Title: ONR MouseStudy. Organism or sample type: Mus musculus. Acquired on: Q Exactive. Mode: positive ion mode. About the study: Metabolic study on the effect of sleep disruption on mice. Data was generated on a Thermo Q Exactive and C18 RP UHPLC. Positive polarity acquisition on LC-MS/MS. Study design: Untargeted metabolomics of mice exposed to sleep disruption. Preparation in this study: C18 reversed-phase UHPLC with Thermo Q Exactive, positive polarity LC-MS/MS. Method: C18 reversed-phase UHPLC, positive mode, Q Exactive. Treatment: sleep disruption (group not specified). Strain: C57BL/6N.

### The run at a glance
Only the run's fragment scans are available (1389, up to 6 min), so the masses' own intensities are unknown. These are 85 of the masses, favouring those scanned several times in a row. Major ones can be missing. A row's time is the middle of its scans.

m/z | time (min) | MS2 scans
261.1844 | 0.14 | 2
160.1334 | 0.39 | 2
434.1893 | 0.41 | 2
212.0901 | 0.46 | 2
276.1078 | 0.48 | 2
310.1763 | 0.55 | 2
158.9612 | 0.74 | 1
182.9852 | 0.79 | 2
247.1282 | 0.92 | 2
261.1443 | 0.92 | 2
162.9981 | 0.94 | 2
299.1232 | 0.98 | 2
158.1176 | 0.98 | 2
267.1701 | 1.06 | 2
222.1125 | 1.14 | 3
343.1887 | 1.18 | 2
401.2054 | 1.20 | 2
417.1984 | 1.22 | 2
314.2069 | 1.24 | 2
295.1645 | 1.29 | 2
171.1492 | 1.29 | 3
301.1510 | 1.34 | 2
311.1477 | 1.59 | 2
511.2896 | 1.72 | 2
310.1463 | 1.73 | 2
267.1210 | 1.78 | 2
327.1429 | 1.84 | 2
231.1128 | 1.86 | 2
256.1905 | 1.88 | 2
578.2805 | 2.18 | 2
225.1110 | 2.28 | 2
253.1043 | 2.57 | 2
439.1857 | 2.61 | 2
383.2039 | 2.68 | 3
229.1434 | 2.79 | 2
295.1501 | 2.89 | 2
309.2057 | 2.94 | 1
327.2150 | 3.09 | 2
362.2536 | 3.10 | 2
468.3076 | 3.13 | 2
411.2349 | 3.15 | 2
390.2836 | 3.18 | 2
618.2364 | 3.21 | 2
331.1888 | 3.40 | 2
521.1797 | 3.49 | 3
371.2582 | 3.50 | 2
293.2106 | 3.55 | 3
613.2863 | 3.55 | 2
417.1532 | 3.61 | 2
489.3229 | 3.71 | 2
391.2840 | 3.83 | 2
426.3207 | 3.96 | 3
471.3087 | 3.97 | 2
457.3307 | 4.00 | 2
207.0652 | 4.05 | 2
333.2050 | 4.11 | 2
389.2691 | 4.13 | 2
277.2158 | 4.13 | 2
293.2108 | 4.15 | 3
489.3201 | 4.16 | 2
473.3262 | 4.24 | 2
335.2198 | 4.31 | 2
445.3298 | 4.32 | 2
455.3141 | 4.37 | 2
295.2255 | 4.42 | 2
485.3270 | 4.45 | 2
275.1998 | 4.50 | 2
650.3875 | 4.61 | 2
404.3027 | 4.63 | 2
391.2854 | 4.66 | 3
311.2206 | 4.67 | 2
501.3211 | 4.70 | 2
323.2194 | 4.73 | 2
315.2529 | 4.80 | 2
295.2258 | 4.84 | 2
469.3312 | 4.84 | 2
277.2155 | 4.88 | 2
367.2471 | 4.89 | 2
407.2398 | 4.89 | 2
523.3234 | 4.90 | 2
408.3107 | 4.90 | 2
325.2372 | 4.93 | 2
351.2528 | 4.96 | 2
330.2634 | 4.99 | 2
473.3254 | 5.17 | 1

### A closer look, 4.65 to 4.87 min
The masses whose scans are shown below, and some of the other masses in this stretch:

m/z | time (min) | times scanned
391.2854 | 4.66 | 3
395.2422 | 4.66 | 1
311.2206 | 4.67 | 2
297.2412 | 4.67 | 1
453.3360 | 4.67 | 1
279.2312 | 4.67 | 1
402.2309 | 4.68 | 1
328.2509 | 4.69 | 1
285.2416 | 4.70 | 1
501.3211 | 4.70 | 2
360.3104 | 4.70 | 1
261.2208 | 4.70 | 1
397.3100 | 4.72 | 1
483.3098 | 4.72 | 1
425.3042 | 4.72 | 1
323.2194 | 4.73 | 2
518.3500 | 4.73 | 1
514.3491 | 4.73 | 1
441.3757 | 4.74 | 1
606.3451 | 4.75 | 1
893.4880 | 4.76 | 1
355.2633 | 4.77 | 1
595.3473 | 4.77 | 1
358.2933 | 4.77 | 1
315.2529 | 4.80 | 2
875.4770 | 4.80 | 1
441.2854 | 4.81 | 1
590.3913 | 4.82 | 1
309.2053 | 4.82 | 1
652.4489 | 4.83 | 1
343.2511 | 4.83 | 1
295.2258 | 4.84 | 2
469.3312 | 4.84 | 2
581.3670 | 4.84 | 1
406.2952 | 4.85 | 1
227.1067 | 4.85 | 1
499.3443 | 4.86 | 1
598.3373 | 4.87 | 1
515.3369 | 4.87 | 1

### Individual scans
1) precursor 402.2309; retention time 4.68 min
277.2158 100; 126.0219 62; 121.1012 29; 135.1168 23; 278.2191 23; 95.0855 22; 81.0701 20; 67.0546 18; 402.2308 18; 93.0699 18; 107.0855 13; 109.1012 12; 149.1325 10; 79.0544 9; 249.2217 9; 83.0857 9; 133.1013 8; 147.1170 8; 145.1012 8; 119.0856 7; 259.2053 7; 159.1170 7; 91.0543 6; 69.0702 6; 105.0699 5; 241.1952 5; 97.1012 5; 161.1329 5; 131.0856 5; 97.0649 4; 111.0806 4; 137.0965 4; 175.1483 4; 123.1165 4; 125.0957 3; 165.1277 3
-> A weak lead: FA 18:3;O amide of taurine, C20H35NO5S, [M+H]+.
Peak assignments: 67.0546: C5H7+; 69.0702: C5H9+; 79.0544: C6H7+; 81.0701: C6H9+; 83.0857: C6H11+; 91.0543: C7H7+; 93.0699: C7H9+; 95.0855: C7H11+; 97.1012: C7H13+; 105.0699: C8H9+; 107.0855: C8H11+; 109.1012: C8H13+; 119.0856: C9H11+; 126.0219: C2H8NO3S+; 131.0856: C10H11+; 133.1013: C10H13+; 135.1168: C10H15+; 145.1012: C11H13+; 147.1170: C11H15+; 149.1325: C11H17+; 159.1170: C12H15+; 161.1329: C12H17+; 241.1952: C18H25+; 249.2217: C17H29O+; 259.2053: C18H27O+; 277.2158: C18H29O2+; 402.2308: C20H36NO5S+ precursor

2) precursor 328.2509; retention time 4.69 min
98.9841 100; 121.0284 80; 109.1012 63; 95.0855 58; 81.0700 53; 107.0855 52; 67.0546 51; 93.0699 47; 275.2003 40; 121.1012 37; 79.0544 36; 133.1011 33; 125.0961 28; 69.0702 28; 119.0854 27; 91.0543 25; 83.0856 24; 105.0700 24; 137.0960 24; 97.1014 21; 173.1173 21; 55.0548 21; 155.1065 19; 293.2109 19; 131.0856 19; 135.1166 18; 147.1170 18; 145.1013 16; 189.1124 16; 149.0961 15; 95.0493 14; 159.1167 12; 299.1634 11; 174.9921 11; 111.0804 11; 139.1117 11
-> Low-mass fragments fit 135.1166 C10H15+, 119.0854 C9H11+, 109.1012 C8H13+, 107.0855 C8H11+, 105.0700 C8H9+, 97.1014 C7H13+, 95.0855 C7H11+, 93.0699 C7H9+, 91.0543 C7H7+, 83.0856 C6H11+, 81.0700 C6H9+, 79.0544 C6H7+, 69.0702 C5H9+, 67.0546 C5H7+, 55.0548 C4H7+.

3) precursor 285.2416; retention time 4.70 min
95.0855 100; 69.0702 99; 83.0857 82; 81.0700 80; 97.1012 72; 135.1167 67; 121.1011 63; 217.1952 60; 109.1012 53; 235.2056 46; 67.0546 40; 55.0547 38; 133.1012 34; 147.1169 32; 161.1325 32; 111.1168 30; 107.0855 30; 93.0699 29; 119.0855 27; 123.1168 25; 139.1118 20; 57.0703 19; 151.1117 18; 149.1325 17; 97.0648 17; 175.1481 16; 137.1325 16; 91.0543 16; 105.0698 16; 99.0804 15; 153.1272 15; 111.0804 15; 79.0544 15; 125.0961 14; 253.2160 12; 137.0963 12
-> The ion is C17H33O3+.
Peak assignments: 55.0547: C4H7+; 57.0703: C4H9+; 67.0546: C5H7+; 69.0702: C5H9+; 79.0544: C6H7+; 81.0700: C6H9+; 83.0857: C6H11+; 91.0543: C7H7+; 93.0699: C7H9+; 95.0855: C7H11+; 97.0648: C6H9O+; 97.1012: C7H13+; 99.0804: C6H11O+; 105.0698: C8H9+; 107.0855: C8H11+; 109.1012: C8H13+; 111.0804: C7H11O+; 111.1168: C8H15+; 119.0855: C9H11+; 123.1168: C9H15+; 125.0961: C8H13O+; 133.1012: C10H13+; 135.1167: C10H15+; 137.0963: C9H13O+; 137.1325: C10H17+; 139.1118: C9H15O+; 147.1169: C11H15+; 149.1325: C11H17+; 151.1117: C10H15O+; 153.1272: C10H17O+; 217.1952: C16H25+; 235.2056: C16H27O+; 253.2160: C16H29O2+ (loss of CH4O)

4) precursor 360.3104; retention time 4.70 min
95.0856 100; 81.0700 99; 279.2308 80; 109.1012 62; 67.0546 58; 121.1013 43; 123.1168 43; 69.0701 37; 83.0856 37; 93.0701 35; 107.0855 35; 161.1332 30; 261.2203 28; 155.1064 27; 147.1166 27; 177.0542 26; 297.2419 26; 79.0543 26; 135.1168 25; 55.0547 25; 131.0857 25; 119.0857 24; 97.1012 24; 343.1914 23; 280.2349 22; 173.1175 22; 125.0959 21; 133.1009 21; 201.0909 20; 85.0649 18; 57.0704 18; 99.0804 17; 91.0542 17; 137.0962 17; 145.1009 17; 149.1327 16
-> Ion C20H42NO4+, likely [M+NH4]+ of C20H38O4; structure open.
Peak assignments: 55.0547: C4H7+; 57.0704: C4H9+; 67.0546: C5H7+; 69.0701: C5H9+; 79.0543: C6H7+; 81.0700: C6H9+; 83.0856: C6H11+; 85.0649: C5H9O+; 91.0542: C7H7+; 93.0701: C7H9+; 95.0856: C7H11+; 97.1012: C7H13+; 99.0804: C6H11O+; 107.0855: C8H11+; 109.1012: C8H13+; 119.0857: C9H11+; 123.1168: C9H15+; 125.0959: C8H13O+; 131.0857: C10H11+; 133.1009: C10H13+; 135.1168: C10H15+; 137.0962: C9H13O+; 145.1009: C11H13+; 147.1166: C11H15+; 149.1327: C11H17+; 155.1064: C9H15O2+; 161.1332: C12H17+; 173.1175: C9H17O3+; 261.2203: C18H29O+; 279.2308: C18H31O2+; 297.2419: C18H33O3+

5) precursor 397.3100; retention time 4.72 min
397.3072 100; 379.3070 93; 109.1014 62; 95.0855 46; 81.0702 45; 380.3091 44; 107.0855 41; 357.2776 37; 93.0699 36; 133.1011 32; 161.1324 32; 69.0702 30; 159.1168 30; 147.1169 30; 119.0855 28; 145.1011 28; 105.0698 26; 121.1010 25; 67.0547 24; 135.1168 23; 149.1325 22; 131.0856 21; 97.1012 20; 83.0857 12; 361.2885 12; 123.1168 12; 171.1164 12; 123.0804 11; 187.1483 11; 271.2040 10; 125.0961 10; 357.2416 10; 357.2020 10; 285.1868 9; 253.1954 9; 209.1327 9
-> The ion is C27H41O2+. A better scan would help confirm this.
Peak assignments: 67.0547: C5H7+; 69.0702: C5H9+; 81.0702: C6H9+; 83.0857: C6H11+; 93.0699: C7H9+; 95.0855: C7H11+; 97.1012: C7H13+; 105.0698: C8H9+; 107.0855: C8H11+; 109.1014: C8H13+; 119.0855: C9H11+; 123.0804: C8H11O+; 123.1168: C9H15+; 125.0961: C8H13O+; 131.0856: C10H11+; 133.1011: C10H13+; 135.1168: C10H15+; 145.1011: C11H13+; 147.1169: C11H15+; 149.1325: C11H17+; 159.1168: C12H15+; 161.1324: C12H17+; 171.1164: C13H15+; 187.1483: C14H19+; 209.1327: C16H17+; 253.1954: C19H25+; 271.2040: C19H27O+; 357.2776: C24H37O2+ (loss of C3H4); 361.2885: C27H37+ (loss of 2 H2O); 397.3072: C27H41O2+ precursor

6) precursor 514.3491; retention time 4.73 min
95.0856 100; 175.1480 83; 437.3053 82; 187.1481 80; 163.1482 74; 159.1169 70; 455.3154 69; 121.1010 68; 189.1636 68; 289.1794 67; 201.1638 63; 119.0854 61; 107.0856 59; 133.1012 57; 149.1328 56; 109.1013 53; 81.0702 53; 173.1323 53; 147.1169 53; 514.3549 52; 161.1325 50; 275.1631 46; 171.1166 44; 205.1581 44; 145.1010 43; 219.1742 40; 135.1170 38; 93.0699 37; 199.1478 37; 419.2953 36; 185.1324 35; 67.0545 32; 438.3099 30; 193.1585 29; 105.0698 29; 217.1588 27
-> Best ion formula, uncertain: C31H48NO5+. A better scan would help confirm this.
Peak assignments: 67.0545: C5H7+; 81.0702: C6H9+; 93.0699: C7H9+; 95.0856: C7H11+; 105.0698: C8H9+; 107.0856: C8H11+; 109.1013: C8H13+; 119.0854: C9H11+; 133.1012: C10H13+; 135.1170: C10H15+; 145.1010: C11H13+; 147.1169: C11H15+; 149.1328: C11H17+; 159.1169: C12H15+; 161.1325: C12H17+; 163.1482: C12H19+; 171.1166: C13H15+; 173.1323: C13H17+; 175.1480: C13H19+; 185.1324: C14H17+; 187.1481: C14H19+; 189.1636: C14H21+; 193.1585: C13H21O+; 199.1478: C15H19+; 201.1638: C15H21+; 205.1581: C14H21O+; 217.1588: C15H21O+; 219.1742: C15H23O+; 275.1631: C17H23O3+; 289.1794: C18H25O3+; 419.2953: C29H39O2+; 437.3053: C29H41O3+ (loss of C2H7NO2); 455.3154: C29H43O4+ (loss of C2H5NO); 514.3549: C31H48NO5+ precursor

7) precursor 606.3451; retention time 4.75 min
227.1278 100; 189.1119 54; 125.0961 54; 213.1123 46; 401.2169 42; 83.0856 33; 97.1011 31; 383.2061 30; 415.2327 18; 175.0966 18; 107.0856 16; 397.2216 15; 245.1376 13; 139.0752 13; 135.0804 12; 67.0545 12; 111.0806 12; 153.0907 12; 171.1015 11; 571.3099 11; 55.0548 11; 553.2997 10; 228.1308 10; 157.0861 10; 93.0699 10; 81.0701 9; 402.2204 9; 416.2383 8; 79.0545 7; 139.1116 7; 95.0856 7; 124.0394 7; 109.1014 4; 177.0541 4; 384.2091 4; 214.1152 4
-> Best ion formula, uncertain: C29H52NO12+.
Peak assignments: 55.0548: C4H7+; 67.0545: C5H7+; 79.0545: C6H7+; 81.0701: C6H9+; 83.0856: C6H11+; 93.0699: C7H9+; 95.0856: C7H11+; 97.1011: C7H13+; 107.0856: C8H11+; 109.1014: C8H13+; 111.0806: C7H11O+; 125.0961: C8H13O+; 135.0804: C9H11O+; 139.0752: C8H11O2+; 139.1116: C9H15O+; 153.0907: C9H13O2+; 157.0861: C8H13O3+; 171.1015: C9H15O3+; 175.0966: C8H15O4+; 177.0541: C10H9O3+; 189.1119: C9H17O4+; 213.1123: C11H17O4+; 227.1278: C12H19O4+; 245.1376: C12H21O5+; 383.2061: C20H31O7+; 397.2216: C21H33O7+; 401.2169: C20H33O8+; 415.2327: C21H35O8+; 553.2997: C29H45O10+ (loss of 2 H2O + NH3); 571.3099: C29H47O11+ (loss of H2O + NH3)

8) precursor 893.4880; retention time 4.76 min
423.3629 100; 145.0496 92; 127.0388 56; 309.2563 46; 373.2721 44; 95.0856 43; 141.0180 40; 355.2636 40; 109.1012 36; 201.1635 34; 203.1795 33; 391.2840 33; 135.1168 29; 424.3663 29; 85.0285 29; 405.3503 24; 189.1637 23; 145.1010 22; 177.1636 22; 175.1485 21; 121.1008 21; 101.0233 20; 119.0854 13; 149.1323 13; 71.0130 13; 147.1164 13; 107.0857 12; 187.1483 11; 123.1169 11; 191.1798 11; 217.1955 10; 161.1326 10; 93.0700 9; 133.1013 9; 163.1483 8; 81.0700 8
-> Ion C47H73O16+, likely [M+H]+ of C47H72O16; structure open. Another ion of the same compound would help confirm this.
Peak assignments: 71.0130: C3H3O2+; 81.0700: C6H9+; 85.0285: C4H5O2+; 93.0700: C7H9+; 95.0856: C7H11+; 101.0233: C4H5O3+; 107.0857: C8H11+; 109.1012: C8H13+; 119.0854: C9H11+; 123.1169: C9H15+; 127.0388: C6H7O3+; 133.1013: C10H13+; 135.1168: C10H15+; 141.0180: C6H5O4+; 145.0496: C6H9O4+; 145.1010: C11H13+; 147.1164: C11H15+; 149.1323: C11H17+; 161.1326: C12H17+; 163.1483: C12H19+; 175.1485: C13H19+; 177.1636: C13H21+; 187.1483: C14H19+; 189.1637: C14H21+; 191.1798: C14H23+; 201.1635: C15H21+; 203.1795: C15H23+; 217.1955: C16H25+; 309.2563: C23H33+; 355.2636: C24H35O2+; 373.2721: C24H37O3+; 391.2840: C24H39O4+; 405.3503: C30H45+; 423.3629: C30H47O+

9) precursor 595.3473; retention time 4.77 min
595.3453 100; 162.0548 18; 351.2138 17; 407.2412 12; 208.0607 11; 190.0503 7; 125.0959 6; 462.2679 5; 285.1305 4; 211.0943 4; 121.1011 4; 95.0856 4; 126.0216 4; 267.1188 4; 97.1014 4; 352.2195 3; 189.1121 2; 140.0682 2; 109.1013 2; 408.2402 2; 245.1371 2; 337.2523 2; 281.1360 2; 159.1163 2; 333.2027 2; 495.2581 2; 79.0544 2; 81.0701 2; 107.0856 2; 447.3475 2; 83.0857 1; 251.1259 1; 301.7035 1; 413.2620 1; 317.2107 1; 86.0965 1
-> Low-mass fragments fit 159.1163 C12H15+, 109.1013 C8H13+, 107.0856 C8H11+, 97.1014 C7H13+, 95.0856 C7H11+, 86.0965 C5H12N+, 83.0857 C6H11+, 81.0701 C6H9+, 79.0544 C6H7+.

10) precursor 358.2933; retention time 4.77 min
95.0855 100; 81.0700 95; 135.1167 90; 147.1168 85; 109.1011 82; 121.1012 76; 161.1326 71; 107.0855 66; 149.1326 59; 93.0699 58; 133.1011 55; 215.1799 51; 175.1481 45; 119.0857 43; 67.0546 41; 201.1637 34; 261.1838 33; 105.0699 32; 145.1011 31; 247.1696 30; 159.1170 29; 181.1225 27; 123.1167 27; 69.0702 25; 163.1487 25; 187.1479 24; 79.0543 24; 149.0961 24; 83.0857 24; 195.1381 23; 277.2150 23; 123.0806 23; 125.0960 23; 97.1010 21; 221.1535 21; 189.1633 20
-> The ion is C20H40NO4+. Likely class: Fatty Acyls. A better scan would help confirm this.
Peak assignments: 67.0546: C5H7+; 69.0702: C5H9+; 79.0543: C6H7+; 81.0700: C6H9+; 83.0857: C6H11+; 93.0699: C7H9+; 95.0855: C7H11+; 97.1010: C7H13+; 105.0699: C8H9+; 107.0855: C8H11+; 109.1011: C8H13+; 119.0857: C9H11+; 123.0806: C8H11O+; 123.1167: C9H15+; 125.0960: C8H13O+; 133.1011: C10H13+; 135.1167: C10H15+; 145.1011: C11H13+; 147.1168: C11H15+; 149.0961: C10H13O+; 149.1326: C11H17+; 159.1170: C12H15+; 161.1326: C12H17+; 163.1487: C12H19+; 175.1481: C13H19+; 181.1225: C11H17O2+; 187.1479: C14H19+; 189.1633: C14H21+; 195.1381: C12H19O2+; 277.2150: C18H29O2+

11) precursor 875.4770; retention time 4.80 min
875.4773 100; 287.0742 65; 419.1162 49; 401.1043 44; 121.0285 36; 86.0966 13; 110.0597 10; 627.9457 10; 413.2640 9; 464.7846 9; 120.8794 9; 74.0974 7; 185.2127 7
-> Low-mass fragments fit 86.0966 C5H12N+, 74.0974 C4H12N+.

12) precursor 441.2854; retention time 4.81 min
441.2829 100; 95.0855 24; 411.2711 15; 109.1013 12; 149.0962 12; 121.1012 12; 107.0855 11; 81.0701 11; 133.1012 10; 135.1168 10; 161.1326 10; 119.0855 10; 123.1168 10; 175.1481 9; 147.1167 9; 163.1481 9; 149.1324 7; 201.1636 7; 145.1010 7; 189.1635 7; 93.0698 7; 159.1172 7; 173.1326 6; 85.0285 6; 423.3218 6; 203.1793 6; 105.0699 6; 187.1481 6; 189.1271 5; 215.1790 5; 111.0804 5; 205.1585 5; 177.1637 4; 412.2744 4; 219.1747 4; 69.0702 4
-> Low-mass fragments fit 173.1326 C13H17+, 163.1481 C12H19+, 161.1326 C12H17+, 159.1172 C12H15+, 149.1324 C11H17+, 147.1167 C11H15+, 145.1010 C11H13+, 135.1168 C10H15+, 133.1012 C10H13+, 123.1168 C9H15+, 119.0855 C9H11+, 109.1013 C8H13+, 107.0855 C8H11+, 105.0699 C8H9+, 95.0855 C7H11+, 93.0698 C7H9+, 85.0285 C4H5O2+, 81.0701 C6H9+, 69.0702 C5H9+.

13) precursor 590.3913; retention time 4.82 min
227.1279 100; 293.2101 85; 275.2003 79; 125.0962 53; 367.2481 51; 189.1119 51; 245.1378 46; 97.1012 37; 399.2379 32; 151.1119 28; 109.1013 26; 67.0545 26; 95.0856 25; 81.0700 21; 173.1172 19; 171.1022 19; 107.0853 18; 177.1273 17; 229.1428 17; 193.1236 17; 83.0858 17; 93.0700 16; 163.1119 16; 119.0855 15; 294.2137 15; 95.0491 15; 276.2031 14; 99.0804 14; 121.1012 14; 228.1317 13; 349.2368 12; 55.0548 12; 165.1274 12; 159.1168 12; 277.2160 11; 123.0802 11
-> Ranked ion formulas (unconfirmed): C30H56NO10+ 0.32. Low-mass fragments fit 171.1022 C9H15O3+, 159.1168 C12H15+, 119.0855 C9H11+, 109.1013 C8H13+, 107.0853 C8H11+, 97.1012 C7H13+, 95.0856 C7H11+, 93.0700 C7H9+, 83.0858 C6H11+, 81.0700 C6H9+, 67.0545 C5H7+, 55.0548 C4H7+.

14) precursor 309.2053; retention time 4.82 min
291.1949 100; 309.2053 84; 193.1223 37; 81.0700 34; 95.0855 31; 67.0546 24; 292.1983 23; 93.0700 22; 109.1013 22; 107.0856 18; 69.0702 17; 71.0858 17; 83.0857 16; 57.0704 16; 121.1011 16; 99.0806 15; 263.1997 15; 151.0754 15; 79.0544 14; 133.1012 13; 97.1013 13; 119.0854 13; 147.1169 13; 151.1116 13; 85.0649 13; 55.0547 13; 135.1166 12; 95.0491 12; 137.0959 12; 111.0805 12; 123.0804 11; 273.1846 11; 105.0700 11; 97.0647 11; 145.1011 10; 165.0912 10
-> A weak lead: FA 18:4;O2, C18H28O4, [M+H]+.
Peak assignments: 55.0547: C4H7+; 57.0704: C4H9+; 67.0546: C5H7+; 69.0702: C5H9+; 71.0858: C5H11+; 79.0544: C6H7+; 81.0700: C6H9+; 83.0857: C6H11+; 85.0649: C5H9O+; 93.0700: C7H9+; 95.0491: C6H7O+; 95.0855: C7H11+; 97.0647: C6H9O+; 97.1013: C7H13+; 99.0806: C6H11O+; 105.0700: C8H9+; 107.0856: C8H11+; 109.1013: C8H13+; 111.0805: C7H11O+; 119.0854: C9H11+; 123.0804: C8H11O+; 133.1012: C10H13+; 135.1166: C10H15+; 137.0959: C9H13O+; 145.1011: C11H13+; 147.1169: C11H15+; 151.0754: C9H11O2+; 151.1116: C10H15O+; 165.0912: C10H13O2+; 193.1223: C12H17O2+; 263.1997: C17H27O2+ (loss of CH2O2); 273.1846: C18H25O2+ (loss of 2 H2O); 291.1949: C18H27O3+ (loss of H2O); 309.2053: C18H29O4+ precursor

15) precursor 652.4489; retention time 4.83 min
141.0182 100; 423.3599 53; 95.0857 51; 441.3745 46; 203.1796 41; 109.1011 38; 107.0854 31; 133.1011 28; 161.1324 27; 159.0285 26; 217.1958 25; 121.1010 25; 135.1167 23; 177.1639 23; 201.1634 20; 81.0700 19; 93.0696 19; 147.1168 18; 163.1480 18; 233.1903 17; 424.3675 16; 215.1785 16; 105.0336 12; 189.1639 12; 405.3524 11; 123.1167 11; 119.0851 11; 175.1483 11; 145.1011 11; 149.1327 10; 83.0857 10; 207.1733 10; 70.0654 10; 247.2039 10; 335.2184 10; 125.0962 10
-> Low-mass fragments fit 163.1480 C12H19+, 161.1324 C12H17+, 149.1327 C11H17+, 147.1168 C11H15+, 145.1011 C11H13+, 135.1167 C10H15+, 133.1011 C10H13+, 123.1167 C9H15+, 119.0851 C9H11+, 109.1011 C8H13+, 107.0854 C8H11+, 95.0857 C7H11+, 93.0696 C7H9+, 83.0857 C6H11+, 81.0700 C6H9+, 70.0654 C4H8N+.

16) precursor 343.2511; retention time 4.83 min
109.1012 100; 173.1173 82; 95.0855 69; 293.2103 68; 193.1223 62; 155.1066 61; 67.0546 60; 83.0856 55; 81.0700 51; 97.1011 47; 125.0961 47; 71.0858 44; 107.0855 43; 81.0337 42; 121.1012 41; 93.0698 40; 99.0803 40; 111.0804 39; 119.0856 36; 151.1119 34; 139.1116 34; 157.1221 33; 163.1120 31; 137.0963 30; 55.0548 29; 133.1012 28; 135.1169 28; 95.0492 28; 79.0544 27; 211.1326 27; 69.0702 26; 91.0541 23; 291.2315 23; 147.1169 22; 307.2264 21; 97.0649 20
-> Low-mass fragments fit 135.1169 C10H15+, 133.1012 C10H13+, 119.0856 C9H11+, 109.1012 C8H13+, 107.0855 C8H11+, 97.1011 C7H13+, 95.0855 C7H11+, 93.0698 C7H9+, 91.0541 C7H7+, 83.0856 C6H11+, 81.0700 C6H9+, 81.0337 C5H5O+, 79.0544 C6H7+, 71.0858 C5H11+, 69.0702 C5H9+, 67.0546 C5H7+, 55.0548 C4H7+.

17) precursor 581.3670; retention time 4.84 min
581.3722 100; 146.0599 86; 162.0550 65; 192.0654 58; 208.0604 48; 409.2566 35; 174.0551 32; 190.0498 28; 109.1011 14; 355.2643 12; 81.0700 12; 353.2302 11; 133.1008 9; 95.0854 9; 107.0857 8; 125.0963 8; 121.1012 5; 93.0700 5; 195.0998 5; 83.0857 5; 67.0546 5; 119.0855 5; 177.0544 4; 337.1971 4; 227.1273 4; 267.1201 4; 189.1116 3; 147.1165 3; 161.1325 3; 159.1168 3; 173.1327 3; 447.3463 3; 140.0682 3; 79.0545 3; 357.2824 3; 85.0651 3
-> Low-mass fragments fit 133.1008 C10H13+, 119.0855 C9H11+, 109.1011 C8H13+, 107.0857 C8H11+, 95.0854 C7H11+, 93.0700 C7H9+, 83.0857 C6H11+, 81.0700 C6H9+, 67.0546 C5H7+.

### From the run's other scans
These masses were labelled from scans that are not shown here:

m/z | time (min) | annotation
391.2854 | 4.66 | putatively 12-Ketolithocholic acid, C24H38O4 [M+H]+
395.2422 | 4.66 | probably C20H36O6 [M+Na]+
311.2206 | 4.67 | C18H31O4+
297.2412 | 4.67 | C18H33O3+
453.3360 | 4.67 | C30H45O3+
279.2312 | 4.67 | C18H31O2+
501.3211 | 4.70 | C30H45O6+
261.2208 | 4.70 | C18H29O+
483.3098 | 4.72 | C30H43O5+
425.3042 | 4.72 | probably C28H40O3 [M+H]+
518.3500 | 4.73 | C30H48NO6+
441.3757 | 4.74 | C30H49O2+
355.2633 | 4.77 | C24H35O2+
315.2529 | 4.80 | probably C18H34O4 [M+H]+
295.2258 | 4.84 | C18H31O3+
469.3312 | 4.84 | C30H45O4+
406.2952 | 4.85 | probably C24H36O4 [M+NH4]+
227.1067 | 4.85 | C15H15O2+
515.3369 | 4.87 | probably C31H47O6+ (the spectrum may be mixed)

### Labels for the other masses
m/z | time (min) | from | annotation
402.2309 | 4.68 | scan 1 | tentatively FA 18:3;O amide of taurine, C20H35NO5S [M+H]+
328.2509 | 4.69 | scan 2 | no label
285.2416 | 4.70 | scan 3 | C17H33O3+
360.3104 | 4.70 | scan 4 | probably C20H38O4 [M+NH4]+
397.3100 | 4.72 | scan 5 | probably C27H41O2+
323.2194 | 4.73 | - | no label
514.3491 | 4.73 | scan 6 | tentatively C31H48NO5+
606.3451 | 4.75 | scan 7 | tentatively C29H52NO12+
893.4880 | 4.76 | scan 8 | probably C47H72O16 [M+H]+
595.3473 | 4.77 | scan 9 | no label
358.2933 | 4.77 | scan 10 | probably C20H40NO4+
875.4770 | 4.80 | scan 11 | no label
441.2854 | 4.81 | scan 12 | no label
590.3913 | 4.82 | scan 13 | no label
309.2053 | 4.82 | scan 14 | tentatively FA 18:4;O2, C18H28O4 [M+H]+
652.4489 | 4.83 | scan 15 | no label
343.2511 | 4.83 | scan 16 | no label
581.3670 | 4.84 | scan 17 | no label
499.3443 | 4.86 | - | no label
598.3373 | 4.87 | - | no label